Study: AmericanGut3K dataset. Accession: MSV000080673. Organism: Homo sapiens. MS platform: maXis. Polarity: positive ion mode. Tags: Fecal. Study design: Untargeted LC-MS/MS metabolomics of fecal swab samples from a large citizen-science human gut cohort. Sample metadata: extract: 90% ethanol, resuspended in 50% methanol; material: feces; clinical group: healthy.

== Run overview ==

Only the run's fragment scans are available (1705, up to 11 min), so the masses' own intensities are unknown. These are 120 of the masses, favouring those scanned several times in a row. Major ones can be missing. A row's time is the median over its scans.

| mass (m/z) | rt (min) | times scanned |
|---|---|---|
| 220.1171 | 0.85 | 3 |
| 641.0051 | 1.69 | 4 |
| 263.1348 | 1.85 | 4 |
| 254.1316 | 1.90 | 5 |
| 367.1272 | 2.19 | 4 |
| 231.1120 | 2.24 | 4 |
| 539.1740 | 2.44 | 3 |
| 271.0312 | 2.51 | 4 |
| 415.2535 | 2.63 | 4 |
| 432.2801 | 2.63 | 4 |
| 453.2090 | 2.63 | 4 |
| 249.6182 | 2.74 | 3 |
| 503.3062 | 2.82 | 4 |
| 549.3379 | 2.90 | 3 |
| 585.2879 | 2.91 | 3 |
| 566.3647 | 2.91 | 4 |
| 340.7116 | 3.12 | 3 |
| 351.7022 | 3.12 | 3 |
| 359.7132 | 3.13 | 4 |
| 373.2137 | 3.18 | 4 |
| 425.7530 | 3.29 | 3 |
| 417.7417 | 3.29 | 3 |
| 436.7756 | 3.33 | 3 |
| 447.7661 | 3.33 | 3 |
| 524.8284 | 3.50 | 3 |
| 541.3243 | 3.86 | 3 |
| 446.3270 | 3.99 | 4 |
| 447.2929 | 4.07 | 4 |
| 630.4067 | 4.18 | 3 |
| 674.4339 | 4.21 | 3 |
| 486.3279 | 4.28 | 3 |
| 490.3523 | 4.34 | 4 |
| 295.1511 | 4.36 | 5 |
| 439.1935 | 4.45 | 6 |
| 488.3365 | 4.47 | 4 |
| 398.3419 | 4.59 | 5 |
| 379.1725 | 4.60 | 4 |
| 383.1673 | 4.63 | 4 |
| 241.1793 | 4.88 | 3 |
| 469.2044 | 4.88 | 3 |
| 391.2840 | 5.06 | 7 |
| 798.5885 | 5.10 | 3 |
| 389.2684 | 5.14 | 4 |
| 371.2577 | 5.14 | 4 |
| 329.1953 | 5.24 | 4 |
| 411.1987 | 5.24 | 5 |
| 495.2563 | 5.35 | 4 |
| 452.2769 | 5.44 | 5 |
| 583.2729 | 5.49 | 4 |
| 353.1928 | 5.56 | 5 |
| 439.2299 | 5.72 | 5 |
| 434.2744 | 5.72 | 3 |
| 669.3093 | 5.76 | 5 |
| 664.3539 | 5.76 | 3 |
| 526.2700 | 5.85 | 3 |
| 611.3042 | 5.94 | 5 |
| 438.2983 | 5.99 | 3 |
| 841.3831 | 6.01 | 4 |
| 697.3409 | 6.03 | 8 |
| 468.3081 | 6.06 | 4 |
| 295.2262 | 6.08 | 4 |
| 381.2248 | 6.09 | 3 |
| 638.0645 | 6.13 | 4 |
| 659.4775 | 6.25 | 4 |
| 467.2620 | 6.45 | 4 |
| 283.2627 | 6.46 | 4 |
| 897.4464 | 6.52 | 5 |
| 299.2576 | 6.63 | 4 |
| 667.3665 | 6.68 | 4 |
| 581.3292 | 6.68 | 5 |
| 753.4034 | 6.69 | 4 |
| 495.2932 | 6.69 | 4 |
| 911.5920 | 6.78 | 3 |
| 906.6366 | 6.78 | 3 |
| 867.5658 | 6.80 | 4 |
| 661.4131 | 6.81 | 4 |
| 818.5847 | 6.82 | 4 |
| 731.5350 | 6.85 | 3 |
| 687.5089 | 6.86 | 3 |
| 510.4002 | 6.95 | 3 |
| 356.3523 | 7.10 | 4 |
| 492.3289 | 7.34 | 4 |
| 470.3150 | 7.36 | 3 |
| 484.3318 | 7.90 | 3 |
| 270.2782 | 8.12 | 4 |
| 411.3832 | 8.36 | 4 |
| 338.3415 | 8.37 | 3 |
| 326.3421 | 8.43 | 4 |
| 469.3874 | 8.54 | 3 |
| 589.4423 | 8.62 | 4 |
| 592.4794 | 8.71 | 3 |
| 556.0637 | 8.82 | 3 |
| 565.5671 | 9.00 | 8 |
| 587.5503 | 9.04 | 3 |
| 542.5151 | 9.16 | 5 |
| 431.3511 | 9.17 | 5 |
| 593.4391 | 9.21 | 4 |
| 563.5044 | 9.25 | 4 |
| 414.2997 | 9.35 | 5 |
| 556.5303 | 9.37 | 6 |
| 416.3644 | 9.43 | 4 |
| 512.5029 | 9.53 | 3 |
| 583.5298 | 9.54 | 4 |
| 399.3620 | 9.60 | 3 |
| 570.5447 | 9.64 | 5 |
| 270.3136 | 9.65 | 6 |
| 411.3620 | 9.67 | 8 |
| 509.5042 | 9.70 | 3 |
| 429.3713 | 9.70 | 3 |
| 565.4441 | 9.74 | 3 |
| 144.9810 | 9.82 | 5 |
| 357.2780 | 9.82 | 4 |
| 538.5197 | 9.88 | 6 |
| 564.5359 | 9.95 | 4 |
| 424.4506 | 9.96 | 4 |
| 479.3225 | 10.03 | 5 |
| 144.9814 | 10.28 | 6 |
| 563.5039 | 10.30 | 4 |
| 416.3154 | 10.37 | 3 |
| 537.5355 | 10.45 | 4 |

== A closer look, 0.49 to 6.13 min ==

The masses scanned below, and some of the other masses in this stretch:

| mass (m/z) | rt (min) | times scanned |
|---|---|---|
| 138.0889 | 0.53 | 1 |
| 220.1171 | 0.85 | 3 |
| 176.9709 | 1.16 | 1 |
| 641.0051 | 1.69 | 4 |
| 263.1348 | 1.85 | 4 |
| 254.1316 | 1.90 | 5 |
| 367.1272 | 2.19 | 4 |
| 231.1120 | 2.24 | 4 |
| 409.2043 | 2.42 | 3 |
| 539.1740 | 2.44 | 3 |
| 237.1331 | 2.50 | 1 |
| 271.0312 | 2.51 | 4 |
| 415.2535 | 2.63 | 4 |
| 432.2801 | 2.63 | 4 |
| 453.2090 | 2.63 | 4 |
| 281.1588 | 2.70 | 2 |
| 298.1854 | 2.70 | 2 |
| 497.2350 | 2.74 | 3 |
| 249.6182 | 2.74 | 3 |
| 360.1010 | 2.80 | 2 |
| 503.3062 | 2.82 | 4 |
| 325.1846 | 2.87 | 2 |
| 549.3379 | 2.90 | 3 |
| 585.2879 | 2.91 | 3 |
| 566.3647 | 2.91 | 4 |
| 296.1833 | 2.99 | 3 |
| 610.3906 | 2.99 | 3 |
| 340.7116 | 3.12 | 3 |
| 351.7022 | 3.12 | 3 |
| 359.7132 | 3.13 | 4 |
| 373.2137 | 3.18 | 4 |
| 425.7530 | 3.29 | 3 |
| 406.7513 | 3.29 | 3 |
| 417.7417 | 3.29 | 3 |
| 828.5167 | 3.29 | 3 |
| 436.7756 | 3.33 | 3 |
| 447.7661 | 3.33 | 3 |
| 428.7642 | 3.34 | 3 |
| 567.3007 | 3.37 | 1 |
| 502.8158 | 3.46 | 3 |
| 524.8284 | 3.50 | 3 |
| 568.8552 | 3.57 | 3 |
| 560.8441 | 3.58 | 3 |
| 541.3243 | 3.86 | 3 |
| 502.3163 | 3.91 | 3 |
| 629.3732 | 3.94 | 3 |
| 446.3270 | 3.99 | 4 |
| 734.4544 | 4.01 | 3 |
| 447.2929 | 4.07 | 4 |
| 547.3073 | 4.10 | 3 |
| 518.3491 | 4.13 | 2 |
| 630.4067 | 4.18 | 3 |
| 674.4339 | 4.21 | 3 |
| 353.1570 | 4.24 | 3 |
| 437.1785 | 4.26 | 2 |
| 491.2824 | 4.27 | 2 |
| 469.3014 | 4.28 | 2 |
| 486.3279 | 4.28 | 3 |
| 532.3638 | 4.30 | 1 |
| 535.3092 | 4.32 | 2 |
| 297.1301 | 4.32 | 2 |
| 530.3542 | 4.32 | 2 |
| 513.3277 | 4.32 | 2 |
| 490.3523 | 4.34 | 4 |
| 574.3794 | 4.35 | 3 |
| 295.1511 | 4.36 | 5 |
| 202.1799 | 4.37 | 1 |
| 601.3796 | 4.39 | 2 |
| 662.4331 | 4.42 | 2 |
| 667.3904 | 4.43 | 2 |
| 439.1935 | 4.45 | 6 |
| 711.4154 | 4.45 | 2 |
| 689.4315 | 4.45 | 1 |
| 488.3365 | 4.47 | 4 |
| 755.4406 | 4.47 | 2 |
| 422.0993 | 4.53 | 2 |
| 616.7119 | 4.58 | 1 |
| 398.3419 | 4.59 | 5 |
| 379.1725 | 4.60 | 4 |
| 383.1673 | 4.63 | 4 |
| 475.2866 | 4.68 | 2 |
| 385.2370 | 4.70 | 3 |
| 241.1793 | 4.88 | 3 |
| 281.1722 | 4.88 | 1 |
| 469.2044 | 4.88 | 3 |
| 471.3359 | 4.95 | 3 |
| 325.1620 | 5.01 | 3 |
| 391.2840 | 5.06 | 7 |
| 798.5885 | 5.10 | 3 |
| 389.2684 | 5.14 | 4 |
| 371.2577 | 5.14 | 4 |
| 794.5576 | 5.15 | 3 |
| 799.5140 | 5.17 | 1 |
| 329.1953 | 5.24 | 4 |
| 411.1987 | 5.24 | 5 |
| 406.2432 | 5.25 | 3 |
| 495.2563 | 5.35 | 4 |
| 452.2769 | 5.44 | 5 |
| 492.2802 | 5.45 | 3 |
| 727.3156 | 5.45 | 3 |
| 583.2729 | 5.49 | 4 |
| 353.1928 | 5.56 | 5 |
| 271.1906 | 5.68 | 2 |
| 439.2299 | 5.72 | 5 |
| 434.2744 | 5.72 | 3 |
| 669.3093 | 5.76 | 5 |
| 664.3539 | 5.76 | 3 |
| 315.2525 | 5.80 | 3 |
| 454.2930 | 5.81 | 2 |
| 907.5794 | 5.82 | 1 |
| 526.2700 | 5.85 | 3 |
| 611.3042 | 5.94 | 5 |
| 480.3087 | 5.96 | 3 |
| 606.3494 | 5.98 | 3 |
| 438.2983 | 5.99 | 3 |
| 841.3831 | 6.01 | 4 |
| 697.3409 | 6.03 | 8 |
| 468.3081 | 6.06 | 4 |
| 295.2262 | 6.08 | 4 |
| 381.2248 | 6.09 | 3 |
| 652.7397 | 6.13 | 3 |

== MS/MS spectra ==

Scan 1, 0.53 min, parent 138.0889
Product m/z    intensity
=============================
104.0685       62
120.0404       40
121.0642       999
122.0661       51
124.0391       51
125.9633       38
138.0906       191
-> Composition C8H12NO+; not identified further. Confidence 0.92.

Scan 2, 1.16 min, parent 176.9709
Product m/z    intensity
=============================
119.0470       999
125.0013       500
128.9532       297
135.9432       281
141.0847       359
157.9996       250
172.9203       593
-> Ion formula probably CH7O6P2+. A better scan would help confirm this. Some main peaks are unassigned, so the spectrum may be mixed.

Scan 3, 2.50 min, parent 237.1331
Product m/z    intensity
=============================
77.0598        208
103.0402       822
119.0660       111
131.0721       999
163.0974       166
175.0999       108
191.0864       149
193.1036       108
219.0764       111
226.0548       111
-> Ion formula probably C10H21O6+. Some main peaks are unassigned, so the spectrum may be mixed.

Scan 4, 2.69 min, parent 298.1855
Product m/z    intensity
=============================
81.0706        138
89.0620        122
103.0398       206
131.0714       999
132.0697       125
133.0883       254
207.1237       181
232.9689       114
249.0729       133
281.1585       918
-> Neutral losses: NH3 to 281.1585, C3H9NO2 to 207.1237. Ion formula probably C12H28NO7+. This ion alone may not settle the call. Confidence 0.69.

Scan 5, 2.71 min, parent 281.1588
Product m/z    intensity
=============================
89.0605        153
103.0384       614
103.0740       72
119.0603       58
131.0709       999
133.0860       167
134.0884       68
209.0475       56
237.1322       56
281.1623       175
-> Ion formula probably C12H25O7+. A better scan would help confirm this. Confidence 0.87.

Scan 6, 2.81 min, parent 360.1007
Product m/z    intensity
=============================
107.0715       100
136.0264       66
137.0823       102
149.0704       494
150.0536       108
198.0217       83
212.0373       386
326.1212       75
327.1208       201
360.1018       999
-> [M+H]+ of C17H17N3O4S; best candidate, uncertain: Omeprazole sulfide 5-carboxylic acid, COc1ccc2nc(SCc3ncc(C(=O)O)c(OC)c3C)[nH]c2c1. Confidence 0.52.
Structure candidates for C17H17N3O4S [M+H]+, most likely first:
  Omeprazole sulfide 5-carboxylic acid, COc1ccc2nc(SCc3ncc(C(=O)O)c(OC)c3C)[nH]c2c1: 0.52
  COC(=O)c1c[nH]c(CSc2nc3ccc(OC)cc3[nH]2)c(C)c1=O (in silico): 0.04
  COc1ccc2nc(S(=O)C(=O)c3ncc(C)c(OC)c3C)[nH]c2c1: 0.04
  none of these: 0.40

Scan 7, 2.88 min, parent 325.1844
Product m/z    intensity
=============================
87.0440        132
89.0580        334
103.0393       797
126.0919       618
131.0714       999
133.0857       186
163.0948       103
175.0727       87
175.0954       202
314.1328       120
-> Likely formula C14H28O8 ([M+H]+, ion C14H29O8+). Confidence 0.78.
Structure candidates for C14H28O8 [M+H]+, most likely first:
  COC(=O)CCOCCOCCOCCOCCOCCO: 0.31
  formylmethyl hexaethylene glycol, O=CCOCCOCCOCCOCCOCCOCCO: 0.23
  CCOC(=O)COCCOCCOCCOCCOCCO: 0.16
  none of these: 0.30

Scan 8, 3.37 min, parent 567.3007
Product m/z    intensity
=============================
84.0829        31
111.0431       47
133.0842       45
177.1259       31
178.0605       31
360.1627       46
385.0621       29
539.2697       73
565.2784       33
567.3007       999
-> Neutral losses: C2H4 to 539.2697. Ion formula probably C24H48NaO13+. This ion alone may not settle the call.

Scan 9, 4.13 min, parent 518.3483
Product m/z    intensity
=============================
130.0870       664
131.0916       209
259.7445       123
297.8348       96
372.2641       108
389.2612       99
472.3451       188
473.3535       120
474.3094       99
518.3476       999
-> Neutral losses: CH2O2 to 472.3451. Ion formula probably C30H48NO6+. A better scan would help confirm this.

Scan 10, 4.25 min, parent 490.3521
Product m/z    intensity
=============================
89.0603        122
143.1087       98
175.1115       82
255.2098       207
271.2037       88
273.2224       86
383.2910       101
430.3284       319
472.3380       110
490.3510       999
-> Fragments: 430.3284 C27H44NO3+, 271.2037 C19H27O+, 255.2098 C19H27+. Ion formula probably C29H48NO5+.

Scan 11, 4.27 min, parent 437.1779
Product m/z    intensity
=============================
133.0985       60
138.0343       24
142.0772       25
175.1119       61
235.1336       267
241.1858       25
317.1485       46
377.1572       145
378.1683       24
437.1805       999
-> Neutral losses: C2H4O2 to 377.1572. Fragment formulas: 235.1336 C14H19O3+, 175.1119 C12H15O+. Ion formula probably C20H30NaO9+. Confidence 0.82.

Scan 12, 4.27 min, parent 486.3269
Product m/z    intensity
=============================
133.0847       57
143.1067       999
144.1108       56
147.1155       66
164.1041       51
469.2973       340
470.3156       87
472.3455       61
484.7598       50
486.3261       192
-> [M+NH4]+ of C22H44O10; best candidate, uncertain: CCCCCC(=O)OCCOCCOCCOCCOCCOCCOCCOCCO. Confidence 0.56.
Structure candidates for C22H44O10 [M+NH4]+, most likely first:
  CCCCCC(=O)OCCOCCOCCOCCOCCOCCOCCOCCO: 0.56
  none of these: 0.44

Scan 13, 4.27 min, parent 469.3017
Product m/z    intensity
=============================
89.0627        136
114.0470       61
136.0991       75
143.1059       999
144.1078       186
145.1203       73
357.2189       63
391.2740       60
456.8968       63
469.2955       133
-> Elutes with scan 12, and together they fit one molecule, C22H44O10, as [M+NH4]+ there and [M+H]+ here. That would make the ion C22H45O10+.

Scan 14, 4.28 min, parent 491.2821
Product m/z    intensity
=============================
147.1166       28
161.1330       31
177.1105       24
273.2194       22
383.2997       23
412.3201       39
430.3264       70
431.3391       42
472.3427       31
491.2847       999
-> Comes out with scan 12, and together they fit one molecule, C22H44O10, as [M+NH4]+ there and [M+Na]+ here. From this scan alone: By mass alone: 161.1330 C12H17+, 147.1166 C11H15+.

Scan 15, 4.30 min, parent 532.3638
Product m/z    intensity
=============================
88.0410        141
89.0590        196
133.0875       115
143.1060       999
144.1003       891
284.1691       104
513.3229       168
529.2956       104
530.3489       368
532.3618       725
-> By mass alone: 89.0590 C4H9O2+. Commonly read as 89.0590 (polyethylene glycol unit), though other structures fit.

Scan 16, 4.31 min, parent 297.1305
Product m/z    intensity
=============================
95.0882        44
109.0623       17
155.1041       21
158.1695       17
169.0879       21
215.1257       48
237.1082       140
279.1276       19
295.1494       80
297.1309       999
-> Neutral losses: C2H4O2 to 237.1082. Ion formula probably C13H22NaO6+. Confidence 0.79.
Structure candidates for C13H22O6 [M+Na]+, most likely first:
  4,7-diacetyloxyheptyl acetate, CC(=O)OCCCC(CCCOC(C)=O)OC(C)=O: 0.16
  none of these: 0.84

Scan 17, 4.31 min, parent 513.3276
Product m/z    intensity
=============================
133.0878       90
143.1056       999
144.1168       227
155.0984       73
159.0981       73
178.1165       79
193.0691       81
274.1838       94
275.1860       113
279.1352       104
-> Ion formula probably C24H49O11+. A better scan would help confirm this. Confidence 0.82.

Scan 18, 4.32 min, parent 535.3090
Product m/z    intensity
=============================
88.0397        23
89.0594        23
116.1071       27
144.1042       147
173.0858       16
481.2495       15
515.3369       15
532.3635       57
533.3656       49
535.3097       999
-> Ion formula probably C24H48NaO11+. This ion alone may not settle the call.

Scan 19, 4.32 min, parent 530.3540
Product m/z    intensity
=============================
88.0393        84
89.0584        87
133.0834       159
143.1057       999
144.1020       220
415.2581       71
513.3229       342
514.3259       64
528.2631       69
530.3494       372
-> Composition C24H52NO11+; not identified further. A better scan would help confirm this. Confidence 0.94.

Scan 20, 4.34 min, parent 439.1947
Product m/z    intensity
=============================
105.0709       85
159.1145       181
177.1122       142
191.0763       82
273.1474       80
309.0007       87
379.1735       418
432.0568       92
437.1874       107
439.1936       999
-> Neutral losses: C2H4O2 to 379.1735. Ion formula probably C20H32NaO9+. A better scan would help confirm this. Confidence 0.87.

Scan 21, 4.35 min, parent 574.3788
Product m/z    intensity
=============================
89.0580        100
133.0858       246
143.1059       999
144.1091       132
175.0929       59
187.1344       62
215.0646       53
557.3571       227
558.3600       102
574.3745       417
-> [M+NH4]+ of C26H52O12; best candidate, uncertain: CCCCCC(=O)OCCOCCOCCOCCOCCOCCOCCOCCOCCOCCO. Confidence 0.66.
Structure candidates for C26H52O12 [M+NH4]+, most likely first:
  CCCCCC(=O)OCCOCCOCCOCCOCCOCCOCCOCCOCCOCCO: 0.66
  CCC(C)(C)C(=O)OCCOCCOCCOCCOCCOCCOCCOCCOCCOCCO: 0.04
  none of these: 0.30

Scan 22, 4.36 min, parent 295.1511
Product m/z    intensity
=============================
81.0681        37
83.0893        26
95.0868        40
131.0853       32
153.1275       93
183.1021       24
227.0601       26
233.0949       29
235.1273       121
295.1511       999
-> Assigned product ions: 183.1021 C10H15O3+, 153.1275 C10H17O+, 131.0853 C10H11+. Ion formula probably C14H24NaO5+.

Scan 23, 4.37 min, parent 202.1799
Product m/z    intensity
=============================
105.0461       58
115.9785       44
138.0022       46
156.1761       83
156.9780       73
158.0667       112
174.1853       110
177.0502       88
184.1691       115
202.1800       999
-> Neutral losses: H2O to 184.1691, CO to 174.1853. Likely formula C11H23NO2 ([M+H]+, ion C11H24NO2+).

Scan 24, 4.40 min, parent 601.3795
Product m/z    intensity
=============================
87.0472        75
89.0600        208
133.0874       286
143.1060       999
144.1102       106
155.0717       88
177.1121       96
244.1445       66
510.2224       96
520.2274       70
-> Assigned ions: 177.1121 C8H17O4+, 143.1060 C8H15O2+, 89.0600 C4H9O2+. Ion formula probably C28H57O13+. Confidence 0.85.

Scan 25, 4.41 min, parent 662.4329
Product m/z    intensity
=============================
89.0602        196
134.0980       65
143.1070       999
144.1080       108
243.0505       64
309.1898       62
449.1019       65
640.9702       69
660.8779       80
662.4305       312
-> Ion formula probably C30H64NO14+. A better scan would help confirm this. Confidence 0.90.

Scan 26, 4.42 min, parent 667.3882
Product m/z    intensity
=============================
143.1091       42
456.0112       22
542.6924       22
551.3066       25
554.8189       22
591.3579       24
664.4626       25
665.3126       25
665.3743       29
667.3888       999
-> Ion formula probably C30H60NaO14+. This ion alone may not settle the call.

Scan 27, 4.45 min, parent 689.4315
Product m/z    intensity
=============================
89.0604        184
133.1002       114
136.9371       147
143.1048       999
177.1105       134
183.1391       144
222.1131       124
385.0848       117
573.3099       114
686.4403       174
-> Ion formula probably C32H65O15+. This ion alone may not settle the call. Some main peaks are unassigned, so the spectrum may be mixed.

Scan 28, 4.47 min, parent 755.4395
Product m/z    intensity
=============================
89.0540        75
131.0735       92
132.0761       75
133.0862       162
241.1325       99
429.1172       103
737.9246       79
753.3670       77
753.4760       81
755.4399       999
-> Ion formula probably C34H68NaO16+. This ion alone may not settle the call.

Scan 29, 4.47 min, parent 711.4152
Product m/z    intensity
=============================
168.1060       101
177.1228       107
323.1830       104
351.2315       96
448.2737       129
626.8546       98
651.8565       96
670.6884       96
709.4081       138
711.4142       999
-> Ion formula probably C32H64NaO15+. This ion alone may not settle the call.

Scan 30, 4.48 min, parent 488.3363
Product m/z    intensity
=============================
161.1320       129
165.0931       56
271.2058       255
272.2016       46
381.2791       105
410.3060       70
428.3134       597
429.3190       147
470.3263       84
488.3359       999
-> Neutral losses: H2O to 470.3263, C2H4O2 to 428.3134. Likely formula C29H45NO5 ([M+H]+, ion C29H46NO5+). Confidence 0.89.

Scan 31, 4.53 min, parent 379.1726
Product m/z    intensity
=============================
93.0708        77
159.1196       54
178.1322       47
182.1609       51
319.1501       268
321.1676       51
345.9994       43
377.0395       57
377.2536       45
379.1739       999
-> Neutral losses: C2H4O2 to 319.1501. Assigned product ions: 319.1501 C16H24NaO5+, 93.0708 C7H9+. Ion formula probably C18H28NaO7+.

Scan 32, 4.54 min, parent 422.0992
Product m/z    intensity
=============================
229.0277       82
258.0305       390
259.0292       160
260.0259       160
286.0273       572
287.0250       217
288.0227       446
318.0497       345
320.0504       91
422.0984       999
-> Likely O-Des[2-aminoethyl]-O-carboxymethyl dehydroamlodipine, CCOC(=O)c1c(COCC(=O)O)nc(C)c(C(=O)OC)c1-c1ccccc1Cl (C20H20ClNO7, [M+H]+). Confidence 0.82.
Structure candidates for C20H20ClNO7 [M+H]+, most likely first:
  O-Des[2-aminoethyl]-O-carboxymethyl dehydroamlodipine, CCOC(=O)c1c(COCC(=O)O)nc(C)c(C(=O)OC)c1-c1ccccc1Cl: 0.82
  none of these: 0.18

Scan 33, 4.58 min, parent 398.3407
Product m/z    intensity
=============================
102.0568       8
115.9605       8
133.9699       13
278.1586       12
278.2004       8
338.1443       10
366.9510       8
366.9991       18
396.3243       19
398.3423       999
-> Ion formula probably C27H44NO+.

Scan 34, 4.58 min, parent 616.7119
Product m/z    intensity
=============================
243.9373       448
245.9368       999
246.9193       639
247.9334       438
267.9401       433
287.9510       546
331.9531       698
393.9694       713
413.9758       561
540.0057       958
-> Reads as inorganic or metal-containing ion. A better scan would help confirm this. Confidence 0.75.

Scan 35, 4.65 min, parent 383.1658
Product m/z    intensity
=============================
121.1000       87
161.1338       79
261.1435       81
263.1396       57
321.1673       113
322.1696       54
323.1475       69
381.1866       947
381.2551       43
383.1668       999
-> Ion formula probably C17H28NaO8+. A better scan would help confirm this.

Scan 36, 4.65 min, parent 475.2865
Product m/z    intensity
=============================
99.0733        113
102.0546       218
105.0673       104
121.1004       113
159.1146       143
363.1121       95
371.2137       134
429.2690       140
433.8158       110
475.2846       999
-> Ion formula probably C28H43O4S+. A better scan would help confirm this.

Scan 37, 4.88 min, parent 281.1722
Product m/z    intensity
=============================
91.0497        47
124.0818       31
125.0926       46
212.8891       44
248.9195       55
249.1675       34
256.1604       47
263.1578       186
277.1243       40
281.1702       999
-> Ion formula probably C14H26NaO4+. A better scan would help confirm this.

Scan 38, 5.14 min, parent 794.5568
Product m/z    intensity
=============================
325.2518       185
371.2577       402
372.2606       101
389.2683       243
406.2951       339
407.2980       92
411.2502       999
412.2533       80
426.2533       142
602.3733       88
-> Composition C48H76NO8+; not identified further. This ion alone may not settle the call. Confidence 0.91.

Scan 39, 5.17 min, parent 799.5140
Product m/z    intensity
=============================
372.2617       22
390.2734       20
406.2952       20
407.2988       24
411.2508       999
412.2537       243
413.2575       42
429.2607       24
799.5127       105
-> Composition C48H72NaO8+; not identified further. Confidence 1.00.

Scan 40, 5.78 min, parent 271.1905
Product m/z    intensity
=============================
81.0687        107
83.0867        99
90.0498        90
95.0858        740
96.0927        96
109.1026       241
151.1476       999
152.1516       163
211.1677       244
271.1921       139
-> Likely formula C15H26O4 ([M+H]+, ion C15H27O4+). Confidence 0.91.
Structure candidates for C15H26O4 [M+H]+, most likely first:
  [(Z)-2-acetyloxyundec-5-enyl] acetate, CCCCCC=CCCC(COC(C)=O)OC(C)=O: 0.08
  CC(=O)OCCC1C(C)(C)CCCC1(C)OC(C)=O: 0.04
  CCCCCC=CCC(CCOC(C)=O)OC(C)=O (in silico): 0.03
  none of these: 0.85

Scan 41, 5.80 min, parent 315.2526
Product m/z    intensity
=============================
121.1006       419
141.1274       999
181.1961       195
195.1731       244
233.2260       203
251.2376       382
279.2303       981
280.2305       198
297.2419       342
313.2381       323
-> Likely formula C18H34O4 ([M+H]+, ion C18H35O4+). Confidence 0.95.

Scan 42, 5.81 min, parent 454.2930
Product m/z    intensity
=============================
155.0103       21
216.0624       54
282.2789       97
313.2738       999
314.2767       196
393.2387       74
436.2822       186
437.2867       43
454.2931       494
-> [M+H]+ of LPE 16:0, C21H44NO7P (rule-based lipid annotation). The spectrum gives chain length, not branching or attachment site.

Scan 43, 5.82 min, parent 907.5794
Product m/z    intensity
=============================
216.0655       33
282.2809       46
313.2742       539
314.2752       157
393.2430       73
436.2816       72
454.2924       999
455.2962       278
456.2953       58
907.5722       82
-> Appears at about the same time as scan 42, and the two masses fit one molecule, C21H44NO7P, as [M+H]+ there and [2M+H]+ here. The ion is then C42H89N2O14P2+.

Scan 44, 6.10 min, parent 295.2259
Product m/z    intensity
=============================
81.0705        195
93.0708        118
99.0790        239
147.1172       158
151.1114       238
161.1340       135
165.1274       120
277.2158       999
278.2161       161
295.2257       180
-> Composition C18H31O3+; not identified further. Confidence 1.00.

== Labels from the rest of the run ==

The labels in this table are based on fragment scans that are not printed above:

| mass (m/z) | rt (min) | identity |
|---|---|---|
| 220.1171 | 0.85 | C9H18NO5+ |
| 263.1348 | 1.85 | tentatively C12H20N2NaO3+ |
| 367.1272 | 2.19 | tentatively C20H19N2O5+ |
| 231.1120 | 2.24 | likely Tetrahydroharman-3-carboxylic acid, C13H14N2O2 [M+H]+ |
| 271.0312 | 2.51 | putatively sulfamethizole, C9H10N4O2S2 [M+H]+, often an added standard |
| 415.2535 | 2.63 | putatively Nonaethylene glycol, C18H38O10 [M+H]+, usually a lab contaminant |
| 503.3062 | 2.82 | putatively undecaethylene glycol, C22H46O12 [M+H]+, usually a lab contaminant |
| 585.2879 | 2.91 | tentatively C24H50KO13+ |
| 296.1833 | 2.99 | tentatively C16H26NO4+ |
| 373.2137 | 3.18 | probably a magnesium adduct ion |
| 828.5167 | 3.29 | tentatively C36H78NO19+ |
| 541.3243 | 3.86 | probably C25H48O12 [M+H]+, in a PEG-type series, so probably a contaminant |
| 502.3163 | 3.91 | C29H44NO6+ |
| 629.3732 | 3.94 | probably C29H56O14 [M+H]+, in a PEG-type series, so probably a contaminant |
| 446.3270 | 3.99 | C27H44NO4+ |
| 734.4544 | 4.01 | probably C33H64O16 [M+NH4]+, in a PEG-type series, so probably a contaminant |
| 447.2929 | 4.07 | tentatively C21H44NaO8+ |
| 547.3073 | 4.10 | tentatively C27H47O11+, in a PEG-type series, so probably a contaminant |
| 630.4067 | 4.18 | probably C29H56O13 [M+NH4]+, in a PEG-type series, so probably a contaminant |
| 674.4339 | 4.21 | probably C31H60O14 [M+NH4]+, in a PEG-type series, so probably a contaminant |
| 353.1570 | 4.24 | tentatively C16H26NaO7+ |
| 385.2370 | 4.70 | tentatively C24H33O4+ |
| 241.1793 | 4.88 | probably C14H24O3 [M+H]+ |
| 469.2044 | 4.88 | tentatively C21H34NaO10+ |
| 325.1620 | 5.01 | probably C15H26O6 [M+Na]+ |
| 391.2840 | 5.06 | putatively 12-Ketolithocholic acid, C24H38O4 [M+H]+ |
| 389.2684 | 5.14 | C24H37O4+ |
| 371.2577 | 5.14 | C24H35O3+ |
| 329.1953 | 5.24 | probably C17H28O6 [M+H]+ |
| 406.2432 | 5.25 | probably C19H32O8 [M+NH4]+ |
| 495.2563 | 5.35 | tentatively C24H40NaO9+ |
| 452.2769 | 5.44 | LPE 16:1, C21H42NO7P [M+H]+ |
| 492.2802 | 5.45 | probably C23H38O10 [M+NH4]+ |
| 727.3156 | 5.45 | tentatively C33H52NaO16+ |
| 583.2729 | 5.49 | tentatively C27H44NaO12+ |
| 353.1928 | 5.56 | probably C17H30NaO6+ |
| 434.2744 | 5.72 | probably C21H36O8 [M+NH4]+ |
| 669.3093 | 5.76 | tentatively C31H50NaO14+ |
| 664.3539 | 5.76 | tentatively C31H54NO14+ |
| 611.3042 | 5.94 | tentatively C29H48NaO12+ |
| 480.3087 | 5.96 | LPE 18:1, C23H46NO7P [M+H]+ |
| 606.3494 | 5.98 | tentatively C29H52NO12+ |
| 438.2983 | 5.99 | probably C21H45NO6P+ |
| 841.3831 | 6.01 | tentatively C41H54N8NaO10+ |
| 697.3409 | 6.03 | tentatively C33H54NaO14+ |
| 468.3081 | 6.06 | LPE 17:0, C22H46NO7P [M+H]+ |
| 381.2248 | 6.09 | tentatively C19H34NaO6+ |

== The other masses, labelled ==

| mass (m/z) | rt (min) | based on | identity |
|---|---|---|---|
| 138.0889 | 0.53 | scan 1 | C8H12NO+ |
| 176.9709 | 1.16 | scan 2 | tentatively CH7O6P2+ (the spectrum may be mixed) |
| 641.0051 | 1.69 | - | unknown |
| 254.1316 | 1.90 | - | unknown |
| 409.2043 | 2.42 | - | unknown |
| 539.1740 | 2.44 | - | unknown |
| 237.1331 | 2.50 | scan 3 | tentatively C10H21O6+ (the spectrum may be mixed) |
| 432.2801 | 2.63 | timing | probably [M+NH4]+ of the molecule that gives 415.2535 (putatively Nonaethylene glycol), usually a lab contaminant |
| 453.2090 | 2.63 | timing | probably [M+K]+ of the molecule that gives 415.2535 (putatively Nonaethylene glycol), usually a lab contaminant |
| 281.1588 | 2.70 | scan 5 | tentatively C12H25O7+ |
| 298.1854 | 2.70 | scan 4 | tentatively C12H28NO7+ |
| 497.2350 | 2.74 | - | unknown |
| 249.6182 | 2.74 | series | likely an ethoxylated polymer, one of a series 44.026 Da apart in neutral mass |
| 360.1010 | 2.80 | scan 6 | tentatively Omeprazole sulfide 5-carboxylic acid, C17H17N3O4S [M+H]+ |
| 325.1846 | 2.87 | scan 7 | probably C14H28O8 [M+H]+ |
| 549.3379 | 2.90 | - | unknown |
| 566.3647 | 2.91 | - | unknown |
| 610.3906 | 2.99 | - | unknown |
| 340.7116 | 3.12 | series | likely an ethoxylated polymer, one of a series 44.026 Da apart in neutral mass |
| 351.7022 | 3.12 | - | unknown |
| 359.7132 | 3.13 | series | likely an ethoxylated polymer, one of a series 44.026 Da apart in neutral mass |
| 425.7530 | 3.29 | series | likely an ethoxylated polymer, one of a series 44.026 Da apart in neutral mass |
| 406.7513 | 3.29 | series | likely an ethoxylated polymer, one of a series 44.026 Da apart in neutral mass |
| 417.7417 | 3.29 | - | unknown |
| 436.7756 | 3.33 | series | likely an ethoxylated polymer, one of a series 44.026 Da apart in neutral mass |
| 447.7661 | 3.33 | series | likely an ethoxylated polymer, one of a series 44.026 Da apart in neutral mass |
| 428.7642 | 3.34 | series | likely an ethoxylated polymer, one of a series 44.026 Da apart in neutral mass |
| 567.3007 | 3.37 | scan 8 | tentatively C24H48NaO13+ |
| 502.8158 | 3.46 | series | likely an ethoxylated polymer, one of a series 44.026 Da apart in neutral mass |
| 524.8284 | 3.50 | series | likely an ethoxylated polymer, one of a series 44.026 Da apart in neutral mass |
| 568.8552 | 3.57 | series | likely an ethoxylated polymer, one of a series 44.026 Da apart in neutral mass |
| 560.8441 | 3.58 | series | likely an ethoxylated polymer, one of a series 44.026 Da apart in neutral mass |
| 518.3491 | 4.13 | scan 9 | tentatively C30H48NO6+ |
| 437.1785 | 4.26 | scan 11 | tentatively C20H30NaO9+ |
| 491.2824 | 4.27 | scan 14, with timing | probably [M+Na]+ of the molecule that gives 486.3279 (tentatively CCCCCC(=O)OCCOCCOCCOCCOCCOCCOCCOCCO), usually a lab contaminant |
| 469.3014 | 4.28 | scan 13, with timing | probably [M+H]+ of the molecule that gives 486.3279 (tentatively CCCCCC(=O)OCCOCCOCCOCCOCCOCCOCCOCCO), usually a lab contaminant |
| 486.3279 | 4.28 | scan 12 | tentatively CCCCCC(=O)OCCOCCOCCOCCOCCOCCOCCOCCO, C22H44O10 [M+NH4]+, usually a lab contaminant |
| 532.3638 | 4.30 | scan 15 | unknown |
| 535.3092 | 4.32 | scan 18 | tentatively C24H48NaO11+ |
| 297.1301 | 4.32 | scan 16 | tentatively C13H22NaO6+ |
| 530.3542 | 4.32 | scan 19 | probably C24H52NO11+ |
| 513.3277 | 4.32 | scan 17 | tentatively C24H49O11+, in a PEG-type series, so probably a contaminant |
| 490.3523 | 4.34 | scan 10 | tentatively C29H48NO5+ |
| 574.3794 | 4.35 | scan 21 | tentatively CCCCCC(=O)OCCOCCOCCOCCOCCOCCOCCOCCOCCOCCO, C26H52O12 [M+NH4]+, usually a lab contaminant |
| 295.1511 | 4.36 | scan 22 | tentatively C14H24NaO5+ |
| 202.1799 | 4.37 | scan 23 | probably C11H23NO2 [M+H]+ |
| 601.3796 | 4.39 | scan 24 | tentatively C28H57O13+, in a PEG-type series, so probably a contaminant |
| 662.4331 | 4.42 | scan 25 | tentatively C30H64NO14+ |
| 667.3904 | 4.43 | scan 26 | tentatively C30H60NaO14+ |
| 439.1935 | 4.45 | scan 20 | tentatively C20H32NaO9+ |
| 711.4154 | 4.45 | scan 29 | tentatively C32H64NaO15+ |
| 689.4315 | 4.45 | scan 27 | tentatively C32H65O15+ (the spectrum may be mixed) |
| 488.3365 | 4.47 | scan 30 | probably C29H45NO5 [M+H]+ |
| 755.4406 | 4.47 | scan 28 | tentatively C34H68NaO16+ |
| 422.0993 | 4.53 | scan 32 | likely O-Des[2-aminoethyl]-O-carboxymethyl dehydroamlodipine, C20H20ClNO7 [M+H]+ |
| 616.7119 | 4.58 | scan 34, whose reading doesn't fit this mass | unknown |
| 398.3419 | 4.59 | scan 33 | tentatively C27H44NO+ |
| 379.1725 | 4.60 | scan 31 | tentatively C18H28NaO7+ |
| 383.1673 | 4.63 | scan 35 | tentatively C17H28NaO8+ |
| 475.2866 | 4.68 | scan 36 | tentatively C28H43O4S+ |
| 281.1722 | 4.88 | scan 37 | tentatively C14H26NaO4+ |
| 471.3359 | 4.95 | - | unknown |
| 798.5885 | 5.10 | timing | probably [2M+NH4]+ of the molecule that gives 391.2840 (putatively 12-Ketolithocholic acid) |
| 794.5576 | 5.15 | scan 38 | probably C48H76NO8+ |
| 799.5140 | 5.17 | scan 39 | C48H72NaO8+ |
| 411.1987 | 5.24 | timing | probably [M+Na]+ of the molecule that gives 406.2432 (C19H32O8) |
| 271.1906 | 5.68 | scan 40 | probably C15H26O4 [M+H]+ |
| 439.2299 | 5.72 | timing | probably [M+Na]+ of the molecule that gives 434.2744 (C21H36O8) |
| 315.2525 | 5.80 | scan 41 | probably C18H34O4 [M+H]+ |
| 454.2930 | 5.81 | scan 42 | LPE 16:0, C21H44NO7P [M+H]+ |
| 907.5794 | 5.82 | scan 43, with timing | probably [2M+H]+ of the molecule that gives 454.2930 (LPE 16:0) |
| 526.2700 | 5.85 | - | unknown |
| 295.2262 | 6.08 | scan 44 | C18H31O3+ |
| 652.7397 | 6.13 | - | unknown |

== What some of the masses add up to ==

- At 2.63 min, 3 masses probably come from one molecule, putatively Nonaethylene glycol (C18H38O10), usually a lab contaminant: 415.2535 [M+H]+, 432.2801 [M+NH4]+ and 453.2090 [M+K]+.
- At 4.28 min, 3 masses probably come from one molecule, tentatively CCCCCC(=O)OCCOCCOCCOCCOCCOCCOCCOCCO (C22H44O10), usually a lab contaminant: 486.3279 [M+NH4]+, 469.3014 [M+H]+ and 491.2824 [M+Na]+.
- At 5.06 min, 2 masses probably come from one molecule, putatively 12-Ketolithocholic acid (C24H38O4): 391.2840 [M+H]+ and 798.5885 [2M+NH4]+.
- At 5.25 min, 2 masses probably come from one molecule, C19H32O8: 406.2432 [M+NH4]+ and 411.1987 [M+Na]+.
- At 5.72 min, 2 masses probably come from one molecule, C21H36O8: 434.2744 [M+NH4]+ and 439.2299 [M+Na]+.
- At 5.81 min, 2 masses probably come from one molecule, LPE 16:0 (C21H44NO7P): 454.2930 [M+H]+ and 907.5794 [2M+H]+.